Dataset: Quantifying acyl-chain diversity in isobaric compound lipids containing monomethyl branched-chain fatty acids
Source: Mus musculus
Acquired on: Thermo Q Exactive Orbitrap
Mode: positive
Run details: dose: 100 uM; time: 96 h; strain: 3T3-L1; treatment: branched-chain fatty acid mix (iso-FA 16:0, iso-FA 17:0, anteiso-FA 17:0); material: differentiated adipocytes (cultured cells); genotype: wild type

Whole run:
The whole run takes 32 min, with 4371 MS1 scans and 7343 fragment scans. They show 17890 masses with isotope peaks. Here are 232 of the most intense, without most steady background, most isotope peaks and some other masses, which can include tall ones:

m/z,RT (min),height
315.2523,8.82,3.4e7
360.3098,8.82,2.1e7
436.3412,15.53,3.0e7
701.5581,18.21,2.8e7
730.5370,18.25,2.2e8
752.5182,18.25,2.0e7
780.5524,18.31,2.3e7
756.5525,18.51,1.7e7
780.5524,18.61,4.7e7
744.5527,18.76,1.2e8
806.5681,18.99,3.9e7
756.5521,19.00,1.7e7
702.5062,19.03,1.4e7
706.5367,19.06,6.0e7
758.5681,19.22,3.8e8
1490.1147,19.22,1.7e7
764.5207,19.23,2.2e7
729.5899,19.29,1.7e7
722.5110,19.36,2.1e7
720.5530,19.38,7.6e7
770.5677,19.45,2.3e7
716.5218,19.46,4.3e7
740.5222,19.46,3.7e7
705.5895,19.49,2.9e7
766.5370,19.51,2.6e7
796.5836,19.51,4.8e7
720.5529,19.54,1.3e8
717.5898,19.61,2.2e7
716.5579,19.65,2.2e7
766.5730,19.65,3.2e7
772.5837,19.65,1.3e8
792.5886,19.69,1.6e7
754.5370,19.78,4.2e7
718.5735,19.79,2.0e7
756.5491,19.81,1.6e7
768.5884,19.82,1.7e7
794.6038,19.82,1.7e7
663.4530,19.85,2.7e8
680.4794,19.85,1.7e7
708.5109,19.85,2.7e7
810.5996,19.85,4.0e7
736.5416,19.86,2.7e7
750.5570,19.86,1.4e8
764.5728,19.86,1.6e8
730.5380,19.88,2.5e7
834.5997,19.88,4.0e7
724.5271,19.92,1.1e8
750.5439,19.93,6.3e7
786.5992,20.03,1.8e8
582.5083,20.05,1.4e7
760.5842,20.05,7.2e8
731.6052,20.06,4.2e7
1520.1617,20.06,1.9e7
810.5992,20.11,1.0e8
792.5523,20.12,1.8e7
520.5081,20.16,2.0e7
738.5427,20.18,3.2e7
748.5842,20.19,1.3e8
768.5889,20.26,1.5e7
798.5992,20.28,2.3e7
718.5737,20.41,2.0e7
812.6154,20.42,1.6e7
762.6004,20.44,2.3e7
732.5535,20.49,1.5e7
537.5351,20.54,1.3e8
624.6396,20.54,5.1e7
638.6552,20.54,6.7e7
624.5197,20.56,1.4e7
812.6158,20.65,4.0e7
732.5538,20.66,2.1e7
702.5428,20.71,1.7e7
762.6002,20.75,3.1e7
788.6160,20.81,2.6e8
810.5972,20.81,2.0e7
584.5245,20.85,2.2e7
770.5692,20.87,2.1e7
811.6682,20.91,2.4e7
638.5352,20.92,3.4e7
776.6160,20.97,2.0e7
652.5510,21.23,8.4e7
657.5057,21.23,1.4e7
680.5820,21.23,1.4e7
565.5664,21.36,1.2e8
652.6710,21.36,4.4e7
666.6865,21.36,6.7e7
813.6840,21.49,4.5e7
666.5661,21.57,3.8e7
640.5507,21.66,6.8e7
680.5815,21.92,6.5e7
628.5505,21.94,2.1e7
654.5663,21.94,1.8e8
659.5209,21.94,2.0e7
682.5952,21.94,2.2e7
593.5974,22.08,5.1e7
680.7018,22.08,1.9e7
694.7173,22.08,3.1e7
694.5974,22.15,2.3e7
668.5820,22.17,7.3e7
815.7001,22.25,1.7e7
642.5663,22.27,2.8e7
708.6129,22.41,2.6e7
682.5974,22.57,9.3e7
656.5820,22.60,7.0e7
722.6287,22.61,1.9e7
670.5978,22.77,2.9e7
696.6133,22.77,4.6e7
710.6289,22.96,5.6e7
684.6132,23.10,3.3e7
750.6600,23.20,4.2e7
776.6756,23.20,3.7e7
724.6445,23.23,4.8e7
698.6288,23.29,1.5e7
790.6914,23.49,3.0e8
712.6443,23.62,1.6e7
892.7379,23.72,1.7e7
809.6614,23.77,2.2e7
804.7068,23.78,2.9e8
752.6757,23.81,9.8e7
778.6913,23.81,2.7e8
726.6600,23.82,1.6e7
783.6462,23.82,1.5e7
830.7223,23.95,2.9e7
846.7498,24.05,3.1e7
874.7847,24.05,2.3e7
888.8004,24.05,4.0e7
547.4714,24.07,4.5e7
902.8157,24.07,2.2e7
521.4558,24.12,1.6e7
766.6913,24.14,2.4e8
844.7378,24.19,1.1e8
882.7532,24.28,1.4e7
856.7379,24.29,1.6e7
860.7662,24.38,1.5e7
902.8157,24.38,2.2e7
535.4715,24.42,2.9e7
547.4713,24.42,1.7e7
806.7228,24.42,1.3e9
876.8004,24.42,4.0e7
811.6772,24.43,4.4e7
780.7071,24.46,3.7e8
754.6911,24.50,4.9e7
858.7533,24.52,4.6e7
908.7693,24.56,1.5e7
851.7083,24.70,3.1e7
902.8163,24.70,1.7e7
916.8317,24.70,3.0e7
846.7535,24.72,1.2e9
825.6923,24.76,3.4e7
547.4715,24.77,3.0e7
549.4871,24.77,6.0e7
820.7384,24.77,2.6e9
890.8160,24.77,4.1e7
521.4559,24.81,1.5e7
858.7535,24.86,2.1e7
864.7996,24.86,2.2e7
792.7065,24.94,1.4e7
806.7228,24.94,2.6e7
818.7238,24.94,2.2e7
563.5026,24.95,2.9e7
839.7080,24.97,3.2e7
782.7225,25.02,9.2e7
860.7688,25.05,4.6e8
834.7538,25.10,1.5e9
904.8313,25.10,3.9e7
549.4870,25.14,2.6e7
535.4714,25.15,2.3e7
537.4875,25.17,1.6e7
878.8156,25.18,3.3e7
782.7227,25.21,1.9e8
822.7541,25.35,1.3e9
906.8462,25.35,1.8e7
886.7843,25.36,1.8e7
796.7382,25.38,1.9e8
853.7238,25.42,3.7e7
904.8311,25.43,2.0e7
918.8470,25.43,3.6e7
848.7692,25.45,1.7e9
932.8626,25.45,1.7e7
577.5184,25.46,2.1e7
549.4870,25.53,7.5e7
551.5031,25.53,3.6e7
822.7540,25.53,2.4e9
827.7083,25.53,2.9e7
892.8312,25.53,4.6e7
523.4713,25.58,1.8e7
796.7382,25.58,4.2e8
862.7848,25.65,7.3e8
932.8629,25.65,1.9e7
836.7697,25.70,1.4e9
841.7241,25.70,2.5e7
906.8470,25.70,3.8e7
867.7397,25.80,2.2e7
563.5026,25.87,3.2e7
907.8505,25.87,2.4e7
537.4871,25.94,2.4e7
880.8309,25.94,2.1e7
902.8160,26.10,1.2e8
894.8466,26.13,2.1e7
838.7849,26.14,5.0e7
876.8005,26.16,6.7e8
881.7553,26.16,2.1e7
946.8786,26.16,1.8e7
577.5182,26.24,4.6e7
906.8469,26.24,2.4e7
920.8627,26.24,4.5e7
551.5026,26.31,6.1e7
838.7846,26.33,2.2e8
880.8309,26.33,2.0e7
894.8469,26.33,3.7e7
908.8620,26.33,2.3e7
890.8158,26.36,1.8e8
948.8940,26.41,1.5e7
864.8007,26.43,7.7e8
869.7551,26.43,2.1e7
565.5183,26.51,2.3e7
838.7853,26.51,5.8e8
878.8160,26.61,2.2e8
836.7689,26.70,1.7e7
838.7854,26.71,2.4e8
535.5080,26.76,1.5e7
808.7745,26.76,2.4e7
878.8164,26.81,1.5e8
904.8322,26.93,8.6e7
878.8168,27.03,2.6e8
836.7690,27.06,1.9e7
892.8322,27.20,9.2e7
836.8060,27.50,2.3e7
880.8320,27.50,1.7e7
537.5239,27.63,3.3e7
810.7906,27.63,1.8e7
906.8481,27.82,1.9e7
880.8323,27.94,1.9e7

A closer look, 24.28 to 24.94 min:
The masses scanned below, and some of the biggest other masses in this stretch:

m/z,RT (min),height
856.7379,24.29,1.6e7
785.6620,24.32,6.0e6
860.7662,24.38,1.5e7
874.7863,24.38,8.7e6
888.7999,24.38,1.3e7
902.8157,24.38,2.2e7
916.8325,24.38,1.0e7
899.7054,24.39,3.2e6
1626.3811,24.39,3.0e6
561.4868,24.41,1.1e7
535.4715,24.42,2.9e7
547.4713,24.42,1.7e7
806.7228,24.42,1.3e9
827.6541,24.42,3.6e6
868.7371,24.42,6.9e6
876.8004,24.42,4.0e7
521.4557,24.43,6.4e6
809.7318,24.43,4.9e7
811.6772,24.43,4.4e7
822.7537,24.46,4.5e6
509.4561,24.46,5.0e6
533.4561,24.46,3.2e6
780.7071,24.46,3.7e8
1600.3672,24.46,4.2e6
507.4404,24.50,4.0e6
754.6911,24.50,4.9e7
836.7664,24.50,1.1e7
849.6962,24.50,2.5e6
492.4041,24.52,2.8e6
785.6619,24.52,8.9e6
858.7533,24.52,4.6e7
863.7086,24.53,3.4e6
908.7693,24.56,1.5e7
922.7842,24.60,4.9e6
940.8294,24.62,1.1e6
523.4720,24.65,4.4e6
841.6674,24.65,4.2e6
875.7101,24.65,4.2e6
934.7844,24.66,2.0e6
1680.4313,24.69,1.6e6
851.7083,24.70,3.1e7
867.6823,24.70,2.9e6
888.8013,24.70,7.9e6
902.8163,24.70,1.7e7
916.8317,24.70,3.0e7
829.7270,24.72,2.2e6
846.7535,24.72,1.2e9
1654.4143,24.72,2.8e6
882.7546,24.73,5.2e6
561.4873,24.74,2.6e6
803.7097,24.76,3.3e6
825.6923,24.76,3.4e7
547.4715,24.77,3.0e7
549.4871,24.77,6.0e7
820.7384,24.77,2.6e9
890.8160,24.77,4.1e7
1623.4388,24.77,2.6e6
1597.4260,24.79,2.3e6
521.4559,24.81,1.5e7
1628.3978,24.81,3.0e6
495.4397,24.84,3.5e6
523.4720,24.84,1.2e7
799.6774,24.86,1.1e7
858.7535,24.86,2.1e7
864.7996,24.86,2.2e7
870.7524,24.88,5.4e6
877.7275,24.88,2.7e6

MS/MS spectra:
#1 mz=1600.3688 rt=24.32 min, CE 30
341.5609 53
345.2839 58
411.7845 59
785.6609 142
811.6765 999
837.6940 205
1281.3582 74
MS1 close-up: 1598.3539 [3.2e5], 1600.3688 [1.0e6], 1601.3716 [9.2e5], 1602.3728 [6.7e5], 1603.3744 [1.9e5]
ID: The ion is C100H184NaO12+. This ion alone may not settle the call. Much of the strong signal is not assigned to this ion.

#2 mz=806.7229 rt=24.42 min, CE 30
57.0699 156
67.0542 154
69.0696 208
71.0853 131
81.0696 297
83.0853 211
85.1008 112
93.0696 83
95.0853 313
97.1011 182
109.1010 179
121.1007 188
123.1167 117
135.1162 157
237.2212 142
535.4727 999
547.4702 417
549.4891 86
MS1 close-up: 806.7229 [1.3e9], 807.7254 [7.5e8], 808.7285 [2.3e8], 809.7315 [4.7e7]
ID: Level 3: TG 47:2 | C50H92O6 | [M+NH4]+.
Peak assignments: m/z 547.4702 C35H63O4+ | m/z 237.2212 C16H29O+ | m/z 135.1162 C10H15+ | m/z 123.1167 C9H15+ | m/z 121.1007 C9H13+ | m/z 109.1010 C8H13+ | m/z 97.1011 C7H13+ | m/z 95.0853 C7H11+ | m/z 93.0696 C7H9+ | m/z 85.1008 C6H13+ | m/z 83.0853 C6H11+ | m/z 81.0696 C6H9+ | m/z 71.0853 C5H11+ | m/z 69.0696 C5H9+ | m/z 67.0542 C5H7+ | m/z 57.0699 C4H9+

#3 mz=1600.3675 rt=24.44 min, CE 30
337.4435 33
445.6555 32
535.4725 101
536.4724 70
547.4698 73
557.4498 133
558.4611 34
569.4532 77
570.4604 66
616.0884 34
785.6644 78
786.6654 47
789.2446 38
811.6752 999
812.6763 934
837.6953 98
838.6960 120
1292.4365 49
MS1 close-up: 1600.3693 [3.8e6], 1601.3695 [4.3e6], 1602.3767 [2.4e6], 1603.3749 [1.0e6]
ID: Elutes with scan 2, and together they fit one molecule, C50H92O6, as [M+NH4]+ there and [2M+Na]+ here. The ion is then C100H184NaO12+.

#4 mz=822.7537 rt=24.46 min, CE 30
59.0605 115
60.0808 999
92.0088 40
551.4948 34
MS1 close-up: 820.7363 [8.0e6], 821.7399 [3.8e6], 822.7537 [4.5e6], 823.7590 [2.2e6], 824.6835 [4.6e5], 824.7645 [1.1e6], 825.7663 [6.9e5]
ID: The ion is C51H100NO6+. Estimated probability 0.98.

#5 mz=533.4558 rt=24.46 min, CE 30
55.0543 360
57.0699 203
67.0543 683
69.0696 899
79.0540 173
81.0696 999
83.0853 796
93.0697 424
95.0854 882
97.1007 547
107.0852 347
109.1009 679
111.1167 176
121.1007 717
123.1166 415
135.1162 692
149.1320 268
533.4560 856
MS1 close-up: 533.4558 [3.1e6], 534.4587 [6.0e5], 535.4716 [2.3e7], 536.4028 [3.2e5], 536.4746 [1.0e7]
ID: Tentative composition C34H61O4+. Estimated probability 0.74.
Peak assignments: m/z 533.4560 C34H61O4+ precursor | m/z 149.1320 C11H17+ | m/z 135.1162 C10H15+ | m/z 123.1166 C9H15+ | m/z 121.1007 C9H13+ | m/z 111.1167 C8H15+ | m/z 109.1009 C8H13+ | m/z 107.0852 C8H11+ | m/z 97.1007 C7H13+ | m/z 95.0854 C7H11+ | m/z 93.0697 C7H9+ | m/z 83.0853 C6H11+ | m/z 81.0696 C6H9+ | m/z 79.0540 C6H7+ | m/z 69.0696 C5H9+ | m/z 67.0543 C5H7+ | m/z 57.0699 C4H9+ | m/z 55.0543 C4H7+

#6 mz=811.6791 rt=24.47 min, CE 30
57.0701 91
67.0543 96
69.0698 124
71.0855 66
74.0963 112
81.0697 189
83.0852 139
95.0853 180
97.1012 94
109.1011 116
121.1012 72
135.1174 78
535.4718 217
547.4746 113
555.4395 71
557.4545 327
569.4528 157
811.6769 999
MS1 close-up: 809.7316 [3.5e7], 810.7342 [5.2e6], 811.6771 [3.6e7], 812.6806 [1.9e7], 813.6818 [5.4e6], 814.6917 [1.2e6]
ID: Comes out with scan 2, and the two masses fit one molecule, C50H92O6, as [M+NH4]+ there and [M+Na]+ here. That would make the ion C50H92NaO6+.
Peak assignments: m/z 811.6769 C50H92NaO6+ precursor | m/z 569.4528 C35H62NaO4+ | m/z 535.4718 C34H63O4+ | m/z 135.1174 C10H15+ | m/z 121.1012 C9H13+ | m/z 109.1011 C8H13+ | m/z 97.1012 C7H13+ | m/z 95.0853 C7H11+ | m/z 83.0852 C6H11+ | m/z 81.0697 C6H9+ | m/z 71.0855 C5H11+ | m/z 69.0698 C5H9+ | m/z 67.0543 C5H7+ | m/z 57.0701 C4H9+

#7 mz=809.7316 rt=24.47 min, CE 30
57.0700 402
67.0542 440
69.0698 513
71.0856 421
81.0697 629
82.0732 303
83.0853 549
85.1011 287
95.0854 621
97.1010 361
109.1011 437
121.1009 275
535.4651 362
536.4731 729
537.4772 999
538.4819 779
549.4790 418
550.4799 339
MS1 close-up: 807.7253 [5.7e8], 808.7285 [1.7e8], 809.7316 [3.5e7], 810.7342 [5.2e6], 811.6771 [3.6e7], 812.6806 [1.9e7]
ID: The ion is C49H97N2O6+. This ion alone may not settle the call. Estimated probability 0.97.
Peak assignments: m/z 550.4799 C34H64NO4+ | m/z 538.4819 C33H64NO4+ | m/z 535.4651 C29H63N2O6+ | m/z 121.1009 C9H13+ | m/z 109.1011 C8H13+ | m/z 97.1010 C7H13+ | m/z 95.0854 C7H11+ | m/z 85.1011 C6H13+ | m/z 83.0853 C6H11+ | m/z 81.0697 C6H9+ | m/z 71.0856 C5H11+ | m/z 69.0698 C5H9+ | m/z 67.0542 C5H7+ | m/z 57.0700 C4H9+

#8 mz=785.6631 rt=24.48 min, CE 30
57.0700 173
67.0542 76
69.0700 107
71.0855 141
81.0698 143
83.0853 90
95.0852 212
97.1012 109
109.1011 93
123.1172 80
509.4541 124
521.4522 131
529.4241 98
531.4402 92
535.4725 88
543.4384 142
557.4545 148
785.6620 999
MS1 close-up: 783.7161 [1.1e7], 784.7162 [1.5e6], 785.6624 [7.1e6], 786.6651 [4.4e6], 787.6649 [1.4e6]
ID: C48H90NaO6+; most likely C48H90O6 as [M+Na]+. No structure assigned. Estimated probability 0.97. Likely class: Glycerolipids.
Peak assignments: m/z 785.6620 C48H90NaO6+ precursor | m/z 557.4545 C34H62NaO4+ | m/z 543.4384 C33H60NaO4+ | m/z 535.4725 C34H63O4+ | m/z 531.4402 C34H59O4+ | m/z 521.4522 C31H62NaO4+ | m/z 123.1172 C9H15+ | m/z 109.1011 C8H13+ | m/z 97.1012 C7H13+ | m/z 95.0852 C7H11+ | m/z 83.0853 C6H11+ | m/z 81.0698 C6H9+ | m/z 71.0855 C5H11+ | m/z 69.0700 C5H9+ | m/z 67.0542 C5H7+ | m/z 57.0700 C4H9+

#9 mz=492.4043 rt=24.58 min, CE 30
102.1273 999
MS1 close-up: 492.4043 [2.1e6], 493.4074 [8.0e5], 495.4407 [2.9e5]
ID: Tentative composition C30H54NO4+. Estimated probability 0.81.

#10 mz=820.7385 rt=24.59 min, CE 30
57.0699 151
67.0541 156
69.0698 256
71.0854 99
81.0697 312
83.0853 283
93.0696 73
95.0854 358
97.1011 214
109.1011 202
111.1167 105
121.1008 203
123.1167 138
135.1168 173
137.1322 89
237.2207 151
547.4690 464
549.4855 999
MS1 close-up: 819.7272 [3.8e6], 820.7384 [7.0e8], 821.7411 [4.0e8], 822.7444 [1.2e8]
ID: Level 3: TG 48:2 | C51H94O6 | [M+NH4]+.
Peak assignments: m/z 549.4855 C35H65O4+ | m/z 547.4690 C35H63O4+ | m/z 237.2207 C16H29O+ | m/z 137.1322 C10H17+ | m/z 135.1168 C10H15+ | m/z 123.1167 C9H15+ | m/z 121.1008 C9H13+ | m/z 111.1167 C8H15+ | m/z 109.1011 C8H13+ | m/z 97.1011 C7H13+ | m/z 95.0854 C7H11+ | m/z 93.0696 C7H9+ | m/z 83.0853 C6H11+ | m/z 81.0697 C6H9+ | m/z 71.0854 C5H11+ | m/z 69.0698 C5H9+ | m/z 67.0541 C5H7+ | m/z 57.0699 C4H9+

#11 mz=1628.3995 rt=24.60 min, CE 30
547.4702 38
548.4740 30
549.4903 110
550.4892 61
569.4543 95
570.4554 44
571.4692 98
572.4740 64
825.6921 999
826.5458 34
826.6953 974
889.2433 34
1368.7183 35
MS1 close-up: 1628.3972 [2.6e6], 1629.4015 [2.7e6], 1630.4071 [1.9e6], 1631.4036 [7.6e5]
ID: Comes out with scan 10, and together they fit one molecule, C51H94O6, as [M+NH4]+ there and [2M+Na]+ here. The ion is then C102H188NaO12+.

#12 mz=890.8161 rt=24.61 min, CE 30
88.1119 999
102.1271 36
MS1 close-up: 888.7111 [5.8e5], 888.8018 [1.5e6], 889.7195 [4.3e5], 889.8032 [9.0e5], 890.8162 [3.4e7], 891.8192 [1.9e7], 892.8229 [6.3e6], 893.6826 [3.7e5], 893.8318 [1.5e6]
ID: The ion is C56H108NO6+. Estimated probability 0.92.

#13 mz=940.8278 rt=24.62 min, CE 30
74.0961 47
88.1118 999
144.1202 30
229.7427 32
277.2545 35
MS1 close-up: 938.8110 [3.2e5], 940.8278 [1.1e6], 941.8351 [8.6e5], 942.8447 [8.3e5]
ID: Tentative composition C60H110NO6+. This scan alone may not settle the call. Estimated probability 0.79.

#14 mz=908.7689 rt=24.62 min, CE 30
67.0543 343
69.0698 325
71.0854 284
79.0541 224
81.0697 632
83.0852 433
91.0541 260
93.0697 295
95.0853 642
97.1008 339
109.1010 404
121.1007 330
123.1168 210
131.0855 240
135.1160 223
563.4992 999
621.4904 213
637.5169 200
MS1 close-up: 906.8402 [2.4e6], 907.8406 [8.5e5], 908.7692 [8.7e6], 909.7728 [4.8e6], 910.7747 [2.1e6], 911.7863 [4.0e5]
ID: The ion is C58H102NO6+. Estimated probability 1.00. Likely class: Glycerolipids.
Peak assignments: m/z 637.5169 C42H69O4+ | m/z 135.1160 C10H15+ | m/z 131.0855 C10H11+ | m/z 123.1168 C9H15+ | m/z 121.1007 C9H13+ | m/z 109.1010 C8H13+ | m/z 97.1008 C7H13+ | m/z 95.0853 C7H11+ | m/z 93.0697 C7H9+ | m/z 91.0541 C7H7+ | m/z 83.0852 C6H11+ | m/z 81.0697 C6H9+ | m/z 79.0541 C6H7+ | m/z 71.0854 C5H11+ | m/z 69.0698 C5H9+ | m/z 67.0543 C5H7+

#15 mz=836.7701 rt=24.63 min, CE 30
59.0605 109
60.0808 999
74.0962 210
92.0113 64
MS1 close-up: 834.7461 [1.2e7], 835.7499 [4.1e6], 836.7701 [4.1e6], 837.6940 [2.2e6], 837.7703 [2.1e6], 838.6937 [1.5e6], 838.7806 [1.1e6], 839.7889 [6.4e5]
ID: Tentative composition C52H102NO6+. Estimated probability 0.81.
Peak assignments: m/z 74.0962 C4H12N+ | m/z 60.0808 C3H10N+

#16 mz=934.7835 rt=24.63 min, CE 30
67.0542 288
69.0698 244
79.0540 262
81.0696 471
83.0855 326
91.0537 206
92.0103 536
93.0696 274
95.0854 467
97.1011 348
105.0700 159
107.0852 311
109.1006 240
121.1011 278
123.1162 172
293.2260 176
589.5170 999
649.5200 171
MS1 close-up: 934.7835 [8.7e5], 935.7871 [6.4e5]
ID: C60H104NO6+; most likely C60H100O6 as [M+NH4]+. No structure assigned. Estimated probability 0.98. Likely class: Glycerolipids.
Peak assignments: m/z 589.5170 C38H69O4+ | m/z 293.2260 C22H29+ | m/z 123.1162 C9H15+ | m/z 121.1011 C9H13+ | m/z 109.1006 C8H13+ | m/z 107.0852 C8H11+ | m/z 105.0700 C8H9+ | m/z 97.1011 C7H13+ | m/z 95.0854 C7H11+ | m/z 93.0696 C7H9+ | m/z 91.0537 C7H7+ | m/z 83.0855 C6H11+ | m/z 81.0696 C6H9+ | m/z 79.0540 C6H7+ | m/z 69.0698 C5H9+ | m/z 67.0542 C5H7+

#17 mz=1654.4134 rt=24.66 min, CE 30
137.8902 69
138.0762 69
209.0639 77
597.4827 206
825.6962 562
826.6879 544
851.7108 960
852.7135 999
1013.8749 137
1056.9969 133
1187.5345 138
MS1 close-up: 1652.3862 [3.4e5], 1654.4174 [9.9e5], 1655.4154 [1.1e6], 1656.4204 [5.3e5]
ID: Tentative composition C106H189O12+. This ion alone may not settle the call. Much of the strong signal is not assigned to this ion.

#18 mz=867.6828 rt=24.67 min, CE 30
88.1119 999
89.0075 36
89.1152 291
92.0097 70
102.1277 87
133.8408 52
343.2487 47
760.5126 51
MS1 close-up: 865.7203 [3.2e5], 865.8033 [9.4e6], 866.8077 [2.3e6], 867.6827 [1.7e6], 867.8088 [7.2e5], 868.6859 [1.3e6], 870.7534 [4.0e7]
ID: Tentative composition C53H96KO6+. This ion alone may not settle the call. Much of the strong signal is not assigned to this ion.

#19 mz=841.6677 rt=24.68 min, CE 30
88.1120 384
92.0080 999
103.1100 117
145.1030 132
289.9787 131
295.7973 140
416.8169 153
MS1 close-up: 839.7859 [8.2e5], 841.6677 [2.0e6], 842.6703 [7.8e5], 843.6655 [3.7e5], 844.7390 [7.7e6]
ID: The ion is C51H94KO6+. This ion alone may not settle the call. Much of the strong signal is not assigned to this ion.

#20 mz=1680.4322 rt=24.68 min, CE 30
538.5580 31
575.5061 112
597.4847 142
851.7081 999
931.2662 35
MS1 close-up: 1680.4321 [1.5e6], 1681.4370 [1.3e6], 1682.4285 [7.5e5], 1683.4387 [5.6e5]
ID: Comes out with scan 18, and the two masses fit one molecule, C53H96O6, as [M+K]+ there and [2M+Na]+ here. The ion is then C106H192NaO12+.

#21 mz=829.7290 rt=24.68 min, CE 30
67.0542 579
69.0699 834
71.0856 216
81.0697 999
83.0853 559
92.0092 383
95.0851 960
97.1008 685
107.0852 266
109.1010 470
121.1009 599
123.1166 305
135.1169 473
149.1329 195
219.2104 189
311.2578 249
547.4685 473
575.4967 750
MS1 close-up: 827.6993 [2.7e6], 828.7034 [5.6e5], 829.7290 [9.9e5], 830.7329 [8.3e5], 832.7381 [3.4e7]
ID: Appears at about the same time as scan 18, and together they fit one molecule, C53H96O6, as [M+K]+ there and [M+H]+ here. So this ion is probably C53H97O6+.
Peak assignments: m/z 311.2578 C19H35O3+ | m/z 219.2104 C16H27+ | m/z 149.1329 C11H17+ | m/z 135.1169 C10H15+ | m/z 123.1166 C9H15+ | m/z 121.1009 C9H13+ | m/z 109.1010 C8H13+ | m/z 107.0852 C8H11+ | m/z 97.1008 C7H13+ | m/z 95.0851 C7H11+ | m/z 83.0853 C6H11+ | m/z 81.0697 C6H9+ | m/z 71.0856 C5H11+ | m/z 69.0699 C5H9+ | m/z 67.0542 C5H7+

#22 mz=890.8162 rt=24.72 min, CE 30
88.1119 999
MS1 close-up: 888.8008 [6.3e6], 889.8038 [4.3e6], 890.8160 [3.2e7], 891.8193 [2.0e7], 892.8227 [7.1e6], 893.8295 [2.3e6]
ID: Tentative composition C56H108NO6+. This scan alone may not settle the call. Estimated probability 0.82.

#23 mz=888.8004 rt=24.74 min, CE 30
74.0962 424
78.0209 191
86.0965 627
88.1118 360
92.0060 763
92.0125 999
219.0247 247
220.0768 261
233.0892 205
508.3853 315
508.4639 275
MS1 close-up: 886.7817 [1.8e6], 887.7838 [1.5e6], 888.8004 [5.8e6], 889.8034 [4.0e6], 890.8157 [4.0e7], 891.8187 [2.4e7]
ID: The ion is C56H106NO6+. Estimated probability 0.95.

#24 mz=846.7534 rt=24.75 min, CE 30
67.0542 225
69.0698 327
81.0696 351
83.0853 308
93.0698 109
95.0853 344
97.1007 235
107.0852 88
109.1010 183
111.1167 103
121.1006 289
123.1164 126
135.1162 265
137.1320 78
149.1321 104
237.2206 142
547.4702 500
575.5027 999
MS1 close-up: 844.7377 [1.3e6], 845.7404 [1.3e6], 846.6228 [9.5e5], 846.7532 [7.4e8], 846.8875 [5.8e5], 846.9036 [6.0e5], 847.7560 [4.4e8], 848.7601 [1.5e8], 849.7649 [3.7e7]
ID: Comes out with scan 21, and the two masses fit one molecule, C53H96O6, as [M+H]+ there and [M+NH4]+ here. [M+NH4]+ of TG 50:3, C53H96O6 (rule-based lipid annotation). Only the total of carbons and double bonds is known.
Peak assignments: m/z 575.5027 C37H67O4+ | m/z 547.4702 C35H63O4+ | m/z 237.2206 C16H29O+ | m/z 149.1321 C11H17+ | m/z 137.1320 C10H17+ | m/z 135.1162 C10H15+ | m/z 123.1164 C9H15+ | m/z 121.1006 C9H13+ | m/z 111.1167 C8H15+ | m/z 109.1010 C8H13+ | m/z 107.0852 C8H11+ | m/z 97.1007 C7H13+ | m/z 95.0853 C7H11+ | m/z 93.0698 C7H9+ | m/z 83.0853 C6H11+ | m/z 81.0696 C6H9+ | m/z 69.0698 C5H9+ | m/z 67.0542 C5H7+

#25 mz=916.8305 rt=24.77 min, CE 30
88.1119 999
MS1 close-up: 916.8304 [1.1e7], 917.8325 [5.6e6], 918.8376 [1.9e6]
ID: Tentative composition C58H110NO6+. This scan alone may not settle the call. Estimated probability 0.82.

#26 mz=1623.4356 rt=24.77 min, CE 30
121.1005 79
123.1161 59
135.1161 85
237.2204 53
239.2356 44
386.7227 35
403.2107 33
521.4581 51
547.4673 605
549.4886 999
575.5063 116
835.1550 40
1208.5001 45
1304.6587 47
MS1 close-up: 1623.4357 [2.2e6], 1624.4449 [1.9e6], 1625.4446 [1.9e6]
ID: Appears at about the same time as scan 10, and the two masses fit one molecule, C51H94O6, as [M+NH4]+ there and [2M+NH4]+ here. That would make the ion C102H192NO12+.

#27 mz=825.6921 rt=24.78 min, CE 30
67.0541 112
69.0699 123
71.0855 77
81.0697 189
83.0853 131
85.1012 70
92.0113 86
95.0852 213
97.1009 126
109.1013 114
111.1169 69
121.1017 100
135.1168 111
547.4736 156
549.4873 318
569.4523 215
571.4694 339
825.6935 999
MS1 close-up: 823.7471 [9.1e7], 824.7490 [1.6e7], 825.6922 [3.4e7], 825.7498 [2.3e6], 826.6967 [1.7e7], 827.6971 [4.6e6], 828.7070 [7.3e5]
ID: Comes out with scan 10, and together they fit one molecule, C51H94O6, as [M+NH4]+ there and [M+Na]+ here. That would make the ion C51H94NaO6+.
Peak assignments: m/z 825.6935 C51H94NaO6+ precursor | m/z 569.4523 C35H62NaO4+ | m/z 549.4873 C35H65O4+ | m/z 135.1168 C10H15+ | m/z 121.1017 C9H13+ | m/z 111.1169 C8H15+ | m/z 109.1013 C8H13+ | m/z 97.1009 C7H13+ | m/z 95.0852 C7H11+ | m/z 85.1012 C6H13+ | m/z 83.0853 C6H11+ | m/z 81.0697 C6H9+ | m/z 71.0855 C5H11+ | m/z 69.0699 C5H9+ | m/z 67.0541 C5H7+

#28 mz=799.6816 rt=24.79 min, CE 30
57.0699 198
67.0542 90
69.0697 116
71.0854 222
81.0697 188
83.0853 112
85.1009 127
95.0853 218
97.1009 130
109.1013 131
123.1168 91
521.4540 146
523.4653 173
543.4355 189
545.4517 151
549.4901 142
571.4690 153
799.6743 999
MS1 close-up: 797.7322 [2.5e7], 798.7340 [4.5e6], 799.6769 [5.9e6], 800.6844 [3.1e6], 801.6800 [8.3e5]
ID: C49H92NaO6+; most likely C49H92O6 as [M+Na]+. No structure assigned. Estimated probability 0.75. Likely class: Glycerolipids.
Peak assignments: m/z 799.6743 C49H92NaO6+ precursor | m/z 571.4690 C35H64NaO4+ | m/z 545.4517 C33H62NaO4+ | m/z 543.4355 C33H60NaO4+ | m/z 123.1168 C9H15+ | m/z 109.1013 C8H13+ | m/z 97.1009 C7H13+ | m/z 95.0853 C7H11+ | m/z 85.1009 C6H13+ | m/z 83.0853 C6H11+ | m/z 81.0697 C6H9+ | m/z 71.0854 C5H11+ | m/z 69.0697 C5H9+ | m/z 67.0542 C5H7+ | m/z 57.0699 C4H9+

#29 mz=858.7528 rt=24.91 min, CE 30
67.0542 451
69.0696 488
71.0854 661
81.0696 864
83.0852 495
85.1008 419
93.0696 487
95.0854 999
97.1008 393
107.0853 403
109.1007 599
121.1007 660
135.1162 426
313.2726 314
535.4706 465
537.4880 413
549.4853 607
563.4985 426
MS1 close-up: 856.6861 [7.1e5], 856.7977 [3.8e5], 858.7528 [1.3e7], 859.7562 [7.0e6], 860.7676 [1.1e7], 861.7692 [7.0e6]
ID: Tentative composition C54H100NO6+.
Peak assignments: m/z 549.4853 C35H65O4+ | m/z 537.4880 C34H65O4+ | m/z 535.4706 C34H63O4+ | m/z 313.2726 C19H37O3+ | m/z 135.1162 C10H15+ | m/z 121.1007 C9H13+ | m/z 109.1007 C8H13+ | m/z 107.0853 C8H11+ | m/z 97.1008 C7H13+ | m/z 95.0854 C7H11+ | m/z 93.0696 C7H9+ | m/z 85.1008 C6H13+ | m/z 83.0852 C6H11+ | m/z 81.0696 C6H9+ | m/z 71.0854 C5H11+ | m/z 69.0696 C5H9+ | m/z 67.0542 C5H7+

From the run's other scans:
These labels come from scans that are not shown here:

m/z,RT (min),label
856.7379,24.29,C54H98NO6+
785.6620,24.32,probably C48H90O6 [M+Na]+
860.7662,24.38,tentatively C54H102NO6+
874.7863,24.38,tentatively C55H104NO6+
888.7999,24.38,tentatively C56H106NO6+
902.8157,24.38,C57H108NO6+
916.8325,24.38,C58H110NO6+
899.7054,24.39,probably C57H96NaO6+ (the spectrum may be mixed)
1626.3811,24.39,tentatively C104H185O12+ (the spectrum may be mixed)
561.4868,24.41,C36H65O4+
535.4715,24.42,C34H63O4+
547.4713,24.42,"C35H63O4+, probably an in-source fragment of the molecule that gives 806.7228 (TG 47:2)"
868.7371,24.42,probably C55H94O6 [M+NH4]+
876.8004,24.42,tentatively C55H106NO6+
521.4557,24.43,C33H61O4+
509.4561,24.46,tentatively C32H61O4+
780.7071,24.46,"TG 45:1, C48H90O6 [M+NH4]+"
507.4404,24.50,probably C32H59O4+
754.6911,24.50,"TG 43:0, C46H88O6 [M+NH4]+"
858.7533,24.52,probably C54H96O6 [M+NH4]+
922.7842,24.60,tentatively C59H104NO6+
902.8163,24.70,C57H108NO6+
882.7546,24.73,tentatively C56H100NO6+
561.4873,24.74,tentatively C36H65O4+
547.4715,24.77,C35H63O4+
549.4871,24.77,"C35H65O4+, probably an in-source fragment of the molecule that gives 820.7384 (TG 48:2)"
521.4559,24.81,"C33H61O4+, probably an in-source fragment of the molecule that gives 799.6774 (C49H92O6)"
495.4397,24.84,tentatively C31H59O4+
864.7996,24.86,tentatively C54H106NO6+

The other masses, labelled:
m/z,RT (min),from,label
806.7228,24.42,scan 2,"TG 47:2, C50H92O6 [M+NH4]+"
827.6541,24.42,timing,probably [M+K]+ of the molecule that gives 806.7228 (TG 47:2)
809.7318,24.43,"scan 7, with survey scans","probably an isotope peak of 806.7228, and not the ion that its scan alone suggests"
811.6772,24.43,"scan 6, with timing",probably [M+Na]+ of the molecule that gives 806.7228 (TG 47:2)
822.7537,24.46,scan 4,C51H100NO6+
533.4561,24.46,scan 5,tentatively C34H61O4+
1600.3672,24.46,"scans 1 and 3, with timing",probably [2M+Na]+ of the molecule that gives 806.7228 (TG 47:2)
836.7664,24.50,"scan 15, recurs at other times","tentatively C52H102NO6+ (perhaps background, or a peak's tail)"
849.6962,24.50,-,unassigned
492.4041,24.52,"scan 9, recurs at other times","tentatively C30H54NO4+ (perhaps background, or a peak's tail)"
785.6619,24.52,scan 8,probably C48H90O6 [M+Na]+
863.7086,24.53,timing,probably [M+Na]+ of the molecule that gives 858.7533 (C54H96O6)
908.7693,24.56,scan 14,C58H102NO6+
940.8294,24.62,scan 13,tentatively C60H110NO6+
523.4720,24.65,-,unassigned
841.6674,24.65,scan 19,probably C51H94KO6+ (the spectrum may be mixed)
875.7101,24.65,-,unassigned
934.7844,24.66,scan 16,probably C60H100O6 [M+NH4]+
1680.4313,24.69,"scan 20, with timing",probably [2M+Na]+ of the molecule that gives 846.7535 (TG 50:3)
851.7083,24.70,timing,probably [M+Na]+ of the molecule that gives 846.7535 (TG 50:3)
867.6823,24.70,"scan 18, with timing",probably [M+K]+ of the molecule that gives 846.7535 (TG 50:3)
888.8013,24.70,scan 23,C56H106NO6+
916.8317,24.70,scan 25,tentatively C58H110NO6+
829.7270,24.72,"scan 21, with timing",probably [M+H]+ of the molecule that gives 846.7535 (TG 50:3)
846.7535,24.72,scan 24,"TG 50:3, C53H96O6 [M+NH4]+"
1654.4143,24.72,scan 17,tentatively C106H189O12+ (the spectrum may be mixed)
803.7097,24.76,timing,probably [M+H]+ of the molecule that gives 820.7384 (TG 48:2)
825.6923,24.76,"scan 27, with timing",probably [M+Na]+ of the molecule that gives 820.7384 (TG 48:2)
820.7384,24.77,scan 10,"TG 48:2, C51H94O6 [M+NH4]+"
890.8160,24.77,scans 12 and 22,C56H108NO6+
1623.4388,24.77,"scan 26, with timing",probably [2M+NH4]+ of the molecule that gives 820.7384 (TG 48:2)
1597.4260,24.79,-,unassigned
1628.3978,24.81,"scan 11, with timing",probably [2M+Na]+ of the molecule that gives 820.7384 (TG 48:2)
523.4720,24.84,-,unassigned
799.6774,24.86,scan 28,probably C49H92O6 [M+Na]+
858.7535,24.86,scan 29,tentatively C54H100NO6+
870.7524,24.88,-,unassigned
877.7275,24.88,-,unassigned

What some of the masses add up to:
- At 24.42 min, 5 masses probably come from one molecule, TG 47:2 (C50H92O6): 806.7228 [M+NH4]+, 811.6772 [M+Na]+, 827.6541 [M+K]+, 1600.3672 [2M+Na]+ and 547.4713 fragment.
- At 24.52 min, 2 masses probably come from one molecule, C54H96O6: 858.7533 [M+NH4]+ and 863.7086 [M+Na]+.
- At 24.72 min, 5 masses probably come from one molecule, TG 50:3 (C53H96O6): 846.7535 [M+NH4]+, 829.7270 [M+H]+, 851.7083 [M+Na]+, 867.6823 [M+K]+ and 1680.4313 [2M+Na]+.
- At 24.77 min, 6 masses probably come from one molecule, TG 48:2 (C51H94O6): 820.7384 [M+NH4]+, 803.7097 [M+H]+, 825.6923 [M+Na]+, 1628.3978 [2M+Na]+, 1623.4388 [2M+NH4]+ and 549.4871 fragment.
- At 24.86 min, 2 masses probably come from one molecule, C49H92O6: 799.6774 [M+Na]+ and 521.4559 fragment.